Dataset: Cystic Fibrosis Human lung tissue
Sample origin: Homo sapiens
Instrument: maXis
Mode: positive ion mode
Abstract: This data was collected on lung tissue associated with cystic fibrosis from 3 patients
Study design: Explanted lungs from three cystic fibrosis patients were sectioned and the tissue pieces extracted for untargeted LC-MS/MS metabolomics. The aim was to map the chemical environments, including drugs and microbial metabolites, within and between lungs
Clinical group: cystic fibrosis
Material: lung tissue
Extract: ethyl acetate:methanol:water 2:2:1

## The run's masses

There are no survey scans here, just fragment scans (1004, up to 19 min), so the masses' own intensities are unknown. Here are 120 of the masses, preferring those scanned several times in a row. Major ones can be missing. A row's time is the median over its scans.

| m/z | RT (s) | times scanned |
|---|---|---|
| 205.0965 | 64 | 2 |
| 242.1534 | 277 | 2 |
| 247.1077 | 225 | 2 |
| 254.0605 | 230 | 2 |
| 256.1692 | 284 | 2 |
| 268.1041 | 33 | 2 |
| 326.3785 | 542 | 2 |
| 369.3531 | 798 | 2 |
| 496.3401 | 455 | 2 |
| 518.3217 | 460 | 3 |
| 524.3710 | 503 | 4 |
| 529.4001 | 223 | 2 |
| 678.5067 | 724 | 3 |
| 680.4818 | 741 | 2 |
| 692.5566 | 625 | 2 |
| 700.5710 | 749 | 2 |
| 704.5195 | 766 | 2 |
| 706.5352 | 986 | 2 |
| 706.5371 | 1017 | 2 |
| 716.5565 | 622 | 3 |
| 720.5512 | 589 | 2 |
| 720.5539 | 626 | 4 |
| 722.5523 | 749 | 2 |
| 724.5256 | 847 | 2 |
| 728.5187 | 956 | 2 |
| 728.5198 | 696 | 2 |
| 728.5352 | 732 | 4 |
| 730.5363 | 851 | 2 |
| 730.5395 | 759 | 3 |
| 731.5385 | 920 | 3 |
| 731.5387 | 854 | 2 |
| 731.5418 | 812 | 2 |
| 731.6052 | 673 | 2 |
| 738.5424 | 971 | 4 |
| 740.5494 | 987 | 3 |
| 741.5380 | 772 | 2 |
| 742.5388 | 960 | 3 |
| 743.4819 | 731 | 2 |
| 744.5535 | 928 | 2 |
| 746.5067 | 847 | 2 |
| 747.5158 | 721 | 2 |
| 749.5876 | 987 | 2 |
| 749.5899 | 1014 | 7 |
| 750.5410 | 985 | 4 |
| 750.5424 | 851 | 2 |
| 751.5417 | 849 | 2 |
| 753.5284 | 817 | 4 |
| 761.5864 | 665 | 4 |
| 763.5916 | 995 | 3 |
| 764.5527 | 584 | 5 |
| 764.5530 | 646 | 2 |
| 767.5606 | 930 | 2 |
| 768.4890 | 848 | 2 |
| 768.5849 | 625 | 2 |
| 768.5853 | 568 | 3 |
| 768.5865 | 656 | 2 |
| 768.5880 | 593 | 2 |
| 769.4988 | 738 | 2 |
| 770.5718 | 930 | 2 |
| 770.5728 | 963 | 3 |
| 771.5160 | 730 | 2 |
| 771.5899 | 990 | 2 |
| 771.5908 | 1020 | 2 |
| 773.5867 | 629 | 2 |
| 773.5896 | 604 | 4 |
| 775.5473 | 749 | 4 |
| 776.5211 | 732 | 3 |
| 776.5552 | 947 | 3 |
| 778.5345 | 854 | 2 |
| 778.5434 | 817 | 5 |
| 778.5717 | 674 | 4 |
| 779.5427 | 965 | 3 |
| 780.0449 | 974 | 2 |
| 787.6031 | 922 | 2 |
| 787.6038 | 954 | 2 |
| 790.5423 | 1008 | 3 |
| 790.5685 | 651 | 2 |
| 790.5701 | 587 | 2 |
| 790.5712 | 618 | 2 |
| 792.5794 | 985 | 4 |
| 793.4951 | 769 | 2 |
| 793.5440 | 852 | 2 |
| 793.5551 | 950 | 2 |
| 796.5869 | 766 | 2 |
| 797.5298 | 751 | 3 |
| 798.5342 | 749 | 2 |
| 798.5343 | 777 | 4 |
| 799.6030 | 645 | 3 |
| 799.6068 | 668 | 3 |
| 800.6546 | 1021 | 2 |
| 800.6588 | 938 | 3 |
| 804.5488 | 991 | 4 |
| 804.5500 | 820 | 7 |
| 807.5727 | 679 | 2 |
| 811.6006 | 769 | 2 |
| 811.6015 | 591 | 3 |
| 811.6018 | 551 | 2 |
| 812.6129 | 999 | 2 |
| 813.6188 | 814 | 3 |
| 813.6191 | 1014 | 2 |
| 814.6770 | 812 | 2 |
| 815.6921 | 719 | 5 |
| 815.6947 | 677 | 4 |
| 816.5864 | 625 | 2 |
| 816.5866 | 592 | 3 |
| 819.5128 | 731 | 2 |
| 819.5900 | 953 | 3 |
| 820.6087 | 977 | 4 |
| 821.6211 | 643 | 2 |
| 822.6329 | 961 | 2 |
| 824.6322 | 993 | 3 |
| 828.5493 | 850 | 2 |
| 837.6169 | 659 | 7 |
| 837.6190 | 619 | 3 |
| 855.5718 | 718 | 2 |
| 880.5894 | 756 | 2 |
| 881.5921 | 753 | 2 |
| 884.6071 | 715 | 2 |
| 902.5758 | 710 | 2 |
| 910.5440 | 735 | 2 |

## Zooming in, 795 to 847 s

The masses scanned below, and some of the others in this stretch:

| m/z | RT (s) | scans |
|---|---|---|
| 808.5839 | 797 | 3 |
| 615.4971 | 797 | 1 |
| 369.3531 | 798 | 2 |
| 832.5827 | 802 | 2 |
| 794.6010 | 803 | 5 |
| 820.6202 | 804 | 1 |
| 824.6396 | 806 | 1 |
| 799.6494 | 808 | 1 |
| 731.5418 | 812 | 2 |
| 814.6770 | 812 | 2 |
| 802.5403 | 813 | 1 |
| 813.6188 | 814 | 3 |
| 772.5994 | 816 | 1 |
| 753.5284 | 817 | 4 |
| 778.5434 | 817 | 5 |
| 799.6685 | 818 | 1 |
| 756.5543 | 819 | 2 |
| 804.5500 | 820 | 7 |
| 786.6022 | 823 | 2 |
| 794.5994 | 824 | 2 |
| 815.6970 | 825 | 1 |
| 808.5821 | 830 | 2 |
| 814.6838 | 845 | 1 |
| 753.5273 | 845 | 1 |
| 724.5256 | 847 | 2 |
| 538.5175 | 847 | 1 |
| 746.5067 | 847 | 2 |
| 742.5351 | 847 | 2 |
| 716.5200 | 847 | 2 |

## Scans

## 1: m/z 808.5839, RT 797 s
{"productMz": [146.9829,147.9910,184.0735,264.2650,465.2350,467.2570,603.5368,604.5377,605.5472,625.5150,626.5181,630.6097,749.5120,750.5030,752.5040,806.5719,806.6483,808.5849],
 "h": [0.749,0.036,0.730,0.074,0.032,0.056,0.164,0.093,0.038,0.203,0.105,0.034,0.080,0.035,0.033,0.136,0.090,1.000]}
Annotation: Probably PC 38:5, C46H82NO8P, as [M+H]+. This scan alone may not settle the call.
Assigned peaks:
- m/z 467.2570 C25H40O6P+
- m/z 603.5368 C39H71O4+
- m/z 749.5120 C43H74O8P+ (loss of C3H9N)
- m/z 750.5030 C42H73NO8P+ (loss of C4H10)
- m/z 808.5849 C46H83NO8P+ (precursor)

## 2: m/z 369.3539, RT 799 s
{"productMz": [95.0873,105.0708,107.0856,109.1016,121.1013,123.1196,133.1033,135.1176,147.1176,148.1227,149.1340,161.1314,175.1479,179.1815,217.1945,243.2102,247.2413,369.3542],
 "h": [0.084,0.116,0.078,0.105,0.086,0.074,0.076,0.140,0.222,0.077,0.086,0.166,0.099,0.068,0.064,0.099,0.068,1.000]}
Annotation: Ion formula C27H45+; adduct and structure open. Class: Steroids and steroid derivatives.
Assigned peaks:
- m/z 105.0708 C8H9+
- m/z 107.0856 C8H11+
- m/z 109.1016 C8H13+
- m/z 121.1013 C9H13+
- m/z 135.1176 C10H15+
- m/z 147.1176 C11H15+
- m/z 149.1340 C11H17+
- m/z 161.1314 C12H17+
- m/z 175.1479 C13H19+
- m/z 217.1945 C16H25+
- m/z 243.2102 C18H27+
- m/z 247.2413 C18H31+
- m/z 369.3542 C27H45+ (precursor)

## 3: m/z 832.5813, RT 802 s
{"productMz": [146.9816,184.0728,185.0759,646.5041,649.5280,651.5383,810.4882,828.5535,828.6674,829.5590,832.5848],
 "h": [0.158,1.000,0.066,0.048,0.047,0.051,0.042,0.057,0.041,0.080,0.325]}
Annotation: Likely formula C48H82NO8P ([M+H]+, ion C48H83NO8P+).

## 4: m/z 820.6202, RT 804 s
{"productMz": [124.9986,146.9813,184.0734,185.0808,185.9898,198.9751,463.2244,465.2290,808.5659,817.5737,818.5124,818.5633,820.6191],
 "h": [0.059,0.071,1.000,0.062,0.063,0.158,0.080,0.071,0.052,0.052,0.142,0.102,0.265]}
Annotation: Lipid PC O-40:6 (C48H86NO7P, [M+H]+); chains and positions are not fixed.

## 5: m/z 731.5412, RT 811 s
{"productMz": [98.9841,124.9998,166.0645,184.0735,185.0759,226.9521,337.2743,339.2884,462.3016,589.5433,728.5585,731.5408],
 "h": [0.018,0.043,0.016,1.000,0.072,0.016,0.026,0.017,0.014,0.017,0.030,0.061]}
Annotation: Probably PC 32:2, C40H76NO8P, as [M+H]+. The selected precursor is its M+1 isotope peak.

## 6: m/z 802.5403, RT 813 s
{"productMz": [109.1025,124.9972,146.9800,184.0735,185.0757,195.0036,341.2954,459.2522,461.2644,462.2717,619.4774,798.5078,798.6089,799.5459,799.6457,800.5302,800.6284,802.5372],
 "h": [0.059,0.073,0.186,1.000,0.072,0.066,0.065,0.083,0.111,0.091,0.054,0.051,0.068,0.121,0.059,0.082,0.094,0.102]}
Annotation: Probably PC 38:8, C46H76NO8P, as [M+H]+. This scan alone may not settle the call.
Assigned peaks:
- m/z 109.1025 C8H13+
- m/z 459.2522 C23H40O7P+
- m/z 461.2644 C23H42O7P+
- m/z 619.4774 C41H63O4+

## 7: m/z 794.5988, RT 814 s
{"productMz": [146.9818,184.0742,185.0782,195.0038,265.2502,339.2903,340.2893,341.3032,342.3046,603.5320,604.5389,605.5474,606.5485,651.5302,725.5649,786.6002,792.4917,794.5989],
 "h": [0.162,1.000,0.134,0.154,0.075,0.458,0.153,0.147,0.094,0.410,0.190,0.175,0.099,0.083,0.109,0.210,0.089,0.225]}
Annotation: A weak lead: PC O-38:5, C46H84NO7P, [M+H]+. This scan alone may not settle the call.
Assigned peaks:
- m/z 195.0038 C5H8O6P+
- m/z 339.2903 C21H39O3+
- m/z 341.3032 C21H41O3+
- m/z 604.5389 C35H75NO4P+
- m/z 606.5485 C38H72NO4+
- m/z 794.5989 C46H85NO7P+ (precursor)

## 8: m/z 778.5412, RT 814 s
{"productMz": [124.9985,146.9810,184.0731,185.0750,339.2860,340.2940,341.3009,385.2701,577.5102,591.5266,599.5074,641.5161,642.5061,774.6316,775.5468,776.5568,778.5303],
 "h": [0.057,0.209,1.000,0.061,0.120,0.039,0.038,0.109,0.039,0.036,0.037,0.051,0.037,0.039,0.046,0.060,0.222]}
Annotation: Probably PC 36:6, C44H76NO8P, as [M+H]+. This scan alone may not settle the call.
Assigned peaks:
- m/z 385.2701 C18H42O6P+
- m/z 778.5303 C44H77NO8P+ (precursor)

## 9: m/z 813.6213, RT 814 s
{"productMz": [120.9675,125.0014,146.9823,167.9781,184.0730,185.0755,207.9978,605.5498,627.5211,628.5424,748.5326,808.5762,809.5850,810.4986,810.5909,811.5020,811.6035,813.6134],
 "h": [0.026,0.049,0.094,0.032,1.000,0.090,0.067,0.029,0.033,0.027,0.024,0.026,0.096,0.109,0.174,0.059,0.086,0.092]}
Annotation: Probably PC 38:3, C46H86NO8P, as [M+H]+. The selected precursor is its M+1 isotope peak.

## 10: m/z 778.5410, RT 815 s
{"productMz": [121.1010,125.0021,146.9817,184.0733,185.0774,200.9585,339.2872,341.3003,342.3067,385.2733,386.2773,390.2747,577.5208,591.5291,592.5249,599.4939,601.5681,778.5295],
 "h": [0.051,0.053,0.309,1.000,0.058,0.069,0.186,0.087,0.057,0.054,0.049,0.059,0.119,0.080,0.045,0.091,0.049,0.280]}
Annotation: Probably PC 36:6, C44H76NO8P, as [M+H]+. This scan alone may not settle the call.
Assigned peaks:
- m/z 121.1010 C9H13+
- m/z 339.2872 C21H39O3+
- m/z 390.2747 C20H41NO4P+
- m/z 577.5208 C37H69O4+

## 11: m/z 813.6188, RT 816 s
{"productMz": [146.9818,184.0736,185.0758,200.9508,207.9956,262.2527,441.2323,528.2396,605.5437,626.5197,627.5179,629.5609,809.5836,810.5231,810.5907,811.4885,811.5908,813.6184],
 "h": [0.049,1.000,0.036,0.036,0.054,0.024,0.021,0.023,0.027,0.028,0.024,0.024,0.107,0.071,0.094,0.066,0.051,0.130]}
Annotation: Probably PC 38:3, C46H86NO8P, as [M+H]+. The selected precursor is its M+1 isotope peak.

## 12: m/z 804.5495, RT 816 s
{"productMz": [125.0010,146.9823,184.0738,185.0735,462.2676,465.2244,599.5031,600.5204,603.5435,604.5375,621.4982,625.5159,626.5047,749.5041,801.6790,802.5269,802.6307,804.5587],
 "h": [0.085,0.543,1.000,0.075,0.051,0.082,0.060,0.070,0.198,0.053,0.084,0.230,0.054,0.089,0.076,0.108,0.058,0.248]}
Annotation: Ion formula C46H79NO8P+; adduct and structure open. This scan alone may not settle the call.

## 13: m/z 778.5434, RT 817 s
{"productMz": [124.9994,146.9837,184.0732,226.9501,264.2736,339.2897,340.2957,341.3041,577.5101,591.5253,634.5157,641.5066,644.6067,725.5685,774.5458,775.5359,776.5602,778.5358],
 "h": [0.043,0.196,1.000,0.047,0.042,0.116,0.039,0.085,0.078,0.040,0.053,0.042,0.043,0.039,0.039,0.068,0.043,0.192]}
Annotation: Probably PC 36:6, C44H76NO8P, as [M+H]+. This scan alone may not settle the call.
Assigned peaks:
- m/z 339.2897 C21H39O3+
- m/z 341.3041 C21H41O3+
- m/z 778.5358 C44H77NO8P+ (precursor)

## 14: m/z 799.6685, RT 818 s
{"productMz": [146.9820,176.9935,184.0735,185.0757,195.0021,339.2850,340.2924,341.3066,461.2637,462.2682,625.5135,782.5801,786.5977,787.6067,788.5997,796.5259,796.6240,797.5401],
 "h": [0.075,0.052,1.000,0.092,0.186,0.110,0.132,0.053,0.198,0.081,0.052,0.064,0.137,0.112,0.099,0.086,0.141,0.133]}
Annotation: Probably SM 41:2;O2, C46H91N2O6P, as [M+H]+.
Assigned peaks:
- m/z 176.9935 C5H6O5P+

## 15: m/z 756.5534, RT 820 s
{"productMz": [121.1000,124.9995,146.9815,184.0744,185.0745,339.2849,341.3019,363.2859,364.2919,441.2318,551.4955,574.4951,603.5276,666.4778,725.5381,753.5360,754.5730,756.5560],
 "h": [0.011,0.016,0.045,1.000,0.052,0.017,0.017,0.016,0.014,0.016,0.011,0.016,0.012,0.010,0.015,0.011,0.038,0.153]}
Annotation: Likely formula C42H78NO8P ([M+H]+, ion C42H79NO8P+).

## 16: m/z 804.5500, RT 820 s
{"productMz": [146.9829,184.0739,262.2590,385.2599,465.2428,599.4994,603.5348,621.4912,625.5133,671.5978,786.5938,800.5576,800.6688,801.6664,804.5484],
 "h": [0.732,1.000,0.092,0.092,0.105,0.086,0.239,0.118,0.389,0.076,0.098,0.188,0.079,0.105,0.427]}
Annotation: Likely formula C46H78NO8P ([M+H]+, ion C46H79NO8P+). This scan alone may not settle the call.
Assigned peaks:
- m/z 465.2428 C25H38O6P+
- m/z 603.5348 C39H71O4+
- m/z 671.5978 C44H79O4+
- m/z 804.5484 C46H79NO8P+ (precursor)

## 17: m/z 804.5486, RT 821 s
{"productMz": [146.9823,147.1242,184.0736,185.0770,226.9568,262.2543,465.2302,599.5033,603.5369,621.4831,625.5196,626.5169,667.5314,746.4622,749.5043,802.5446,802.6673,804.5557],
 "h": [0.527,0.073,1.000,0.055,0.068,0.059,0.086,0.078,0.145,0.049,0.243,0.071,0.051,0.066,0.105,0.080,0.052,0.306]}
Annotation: A weak lead: PC 38:7, C46H78NO8P, [M+H]+. This scan alone may not settle the call.
Assigned peaks:
- m/z 262.2543 C18H32N+
- m/z 599.5033 C39H67O4+
- m/z 603.5369 C39H71O4+
- m/z 804.5557 C46H79NO8P+ (precursor)

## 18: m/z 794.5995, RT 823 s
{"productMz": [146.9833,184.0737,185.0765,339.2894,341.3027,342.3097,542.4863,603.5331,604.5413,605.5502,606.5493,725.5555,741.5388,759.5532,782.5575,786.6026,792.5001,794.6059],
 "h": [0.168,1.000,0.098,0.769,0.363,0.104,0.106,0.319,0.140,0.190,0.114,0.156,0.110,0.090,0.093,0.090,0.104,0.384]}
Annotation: Best ion formula, uncertain: C46H85NO7P+. This scan alone may not settle the call.
Assigned peaks:
- m/z 339.2894 C21H39O3+
- m/z 341.3027 C21H41O3+
- m/z 603.5331 C39H71O4+
- m/z 604.5413 C35H75NO4P+
- m/z 605.5502 C39H73O4+
- m/z 606.5493 C38H72NO4+
- m/z 725.5555 C42H78O7P+ (loss of C4H7N)
- m/z 794.6059 C46H85NO7P+ (precursor)

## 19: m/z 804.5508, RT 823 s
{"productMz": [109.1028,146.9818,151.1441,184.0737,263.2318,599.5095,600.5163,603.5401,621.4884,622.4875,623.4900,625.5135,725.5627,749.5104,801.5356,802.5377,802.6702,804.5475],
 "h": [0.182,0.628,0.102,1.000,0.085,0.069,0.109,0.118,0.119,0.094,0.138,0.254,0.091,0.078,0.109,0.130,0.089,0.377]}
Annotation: Likely formula C46H78NO8P ([M+H]+, ion C46H79NO8P+). This scan alone may not settle the call.
Assigned peaks:
- m/z 109.1028 C8H13+
- m/z 599.5095 C39H67O4+
- m/z 603.5401 C39H71O4+
- m/z 749.5104 C43H74O8P+ (loss of C3H5N)
- m/z 804.5475 C46H79NO8P+ (precursor)

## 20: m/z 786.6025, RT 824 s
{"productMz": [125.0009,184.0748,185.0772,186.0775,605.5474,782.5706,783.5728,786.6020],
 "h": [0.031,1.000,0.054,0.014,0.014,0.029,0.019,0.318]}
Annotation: [M+H]+ of PC 36:2, C44H84NO8P (rule-based lipid annotation).

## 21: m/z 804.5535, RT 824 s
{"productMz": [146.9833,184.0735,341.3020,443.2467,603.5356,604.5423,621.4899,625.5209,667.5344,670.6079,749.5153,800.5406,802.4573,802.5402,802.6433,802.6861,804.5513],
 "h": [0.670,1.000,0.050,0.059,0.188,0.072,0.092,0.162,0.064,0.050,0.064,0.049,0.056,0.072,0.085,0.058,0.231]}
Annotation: Likely formula C46H78NO8P ([M+H]+, ion C46H79NO8P+). This scan alone may not settle the call.
Assigned peaks:
- m/z 603.5356 C39H71O4+
- m/z 667.5344 C43H71O5+
- m/z 749.5153 C43H74O8P+ (loss of C3H5N)
- m/z 804.5513 C46H79NO8P+ (precursor)

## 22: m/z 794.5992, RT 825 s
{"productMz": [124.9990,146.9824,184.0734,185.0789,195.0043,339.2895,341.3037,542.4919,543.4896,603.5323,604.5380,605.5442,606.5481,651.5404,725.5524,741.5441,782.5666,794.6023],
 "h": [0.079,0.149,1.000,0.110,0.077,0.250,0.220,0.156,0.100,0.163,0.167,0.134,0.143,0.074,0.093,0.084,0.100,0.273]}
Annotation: A weak lead: PC O-38:5, C46H84NO7P, [M+H]+.
Assigned peaks:
- m/z 195.0043 C5H8O6P+
- m/z 339.2895 C21H39O3+
- m/z 341.3037 C21H41O3+
- m/z 542.4919 C36H64NO2+
- m/z 543.4896 C33H68O3P+
- m/z 604.5380 C35H75NO4P+
- m/z 606.5481 C38H72NO4+
- m/z 651.5404 C43H71O4+
- m/z 725.5524 C42H78O7P+ (loss of C4H7N)
- m/z 794.6023 C46H85NO7P+ (precursor)

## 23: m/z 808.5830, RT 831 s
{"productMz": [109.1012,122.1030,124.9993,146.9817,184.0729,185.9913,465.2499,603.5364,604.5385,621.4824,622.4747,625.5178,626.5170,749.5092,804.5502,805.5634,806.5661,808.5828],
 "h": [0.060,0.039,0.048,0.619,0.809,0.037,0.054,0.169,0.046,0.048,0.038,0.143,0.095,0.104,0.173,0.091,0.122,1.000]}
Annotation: Mass differences fit C3H9N to 749.5092. No confident formula. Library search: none.

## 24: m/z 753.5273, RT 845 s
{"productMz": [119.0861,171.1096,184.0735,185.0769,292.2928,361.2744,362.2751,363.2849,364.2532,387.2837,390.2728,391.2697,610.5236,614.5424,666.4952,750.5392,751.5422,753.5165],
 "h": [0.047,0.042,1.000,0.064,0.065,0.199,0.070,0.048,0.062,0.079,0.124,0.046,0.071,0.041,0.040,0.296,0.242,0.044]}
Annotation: A weak lead: PC 34:5, C42H74NO8P, [M+H]+. The selected precursor is its M+1 isotope peak.

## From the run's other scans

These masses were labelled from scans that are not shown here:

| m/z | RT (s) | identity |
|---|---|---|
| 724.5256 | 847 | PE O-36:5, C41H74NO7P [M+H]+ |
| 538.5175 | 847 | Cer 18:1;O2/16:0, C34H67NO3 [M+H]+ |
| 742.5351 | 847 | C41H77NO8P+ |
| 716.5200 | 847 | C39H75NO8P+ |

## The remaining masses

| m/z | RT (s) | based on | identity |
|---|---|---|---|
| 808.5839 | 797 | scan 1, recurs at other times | likely PC 38:5, C46H82NO8P [M+H]+ (perhaps background, or a peak's tail) |
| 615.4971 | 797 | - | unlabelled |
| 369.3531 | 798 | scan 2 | C27H45+ |
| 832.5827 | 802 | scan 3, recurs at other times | probably C48H82NO8P [M+H]+ (perhaps background, or a peak's tail) |
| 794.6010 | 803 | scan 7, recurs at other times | tentatively PC O-38:5, C46H84NO7P [M+H]+ (perhaps background, or a peak's tail) |
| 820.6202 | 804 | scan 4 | PC O-40:6, C48H86NO7P [M+H]+ |
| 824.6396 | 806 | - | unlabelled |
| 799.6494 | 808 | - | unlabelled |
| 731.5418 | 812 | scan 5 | perhaps an isotope peak of C40H77NO8P+ |
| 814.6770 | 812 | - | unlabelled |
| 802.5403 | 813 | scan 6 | likely PC 38:8, C46H76NO8P [M+H]+ |
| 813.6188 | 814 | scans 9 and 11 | perhaps an isotope peak of C46H87NO8P+ |
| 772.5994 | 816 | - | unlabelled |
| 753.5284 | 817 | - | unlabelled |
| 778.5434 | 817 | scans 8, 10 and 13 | likely PC 36:6, C44H76NO8P [M+H]+ |
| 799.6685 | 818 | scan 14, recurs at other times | likely SM 41:2;O2, C46H91N2O6P [M+H]+ (perhaps background, or a peak's tail) |
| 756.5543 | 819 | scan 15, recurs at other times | probably C42H78NO8P [M+H]+ (perhaps background, or a peak's tail) |
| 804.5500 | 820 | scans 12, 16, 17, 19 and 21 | tentatively PC 38:7, C46H78NO8P [M+H]+ |
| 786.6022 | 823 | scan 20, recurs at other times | PC 36:2, C44H84NO8P [M+H]+ (perhaps background, or a peak's tail) |
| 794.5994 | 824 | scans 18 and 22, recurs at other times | tentatively PC O-38:5, C46H84NO7P [M+H]+ (perhaps background, or a peak's tail) |
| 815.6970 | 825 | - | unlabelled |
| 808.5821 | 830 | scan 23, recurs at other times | unlabelled (perhaps background, or a peak's tail) |
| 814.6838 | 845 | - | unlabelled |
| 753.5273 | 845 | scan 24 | perhaps an isotope peak of C42H75NO8P+ |
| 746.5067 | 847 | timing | probably [M+Na]+ of the molecule that gives 724.5256 (PE O-36:5) |

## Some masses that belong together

- At 847 s, 2 masses probably come from one molecule, PE O-36:5 (C41H74NO7P): 724.5256 [M+H]+ and 746.5067 [M+Na]+.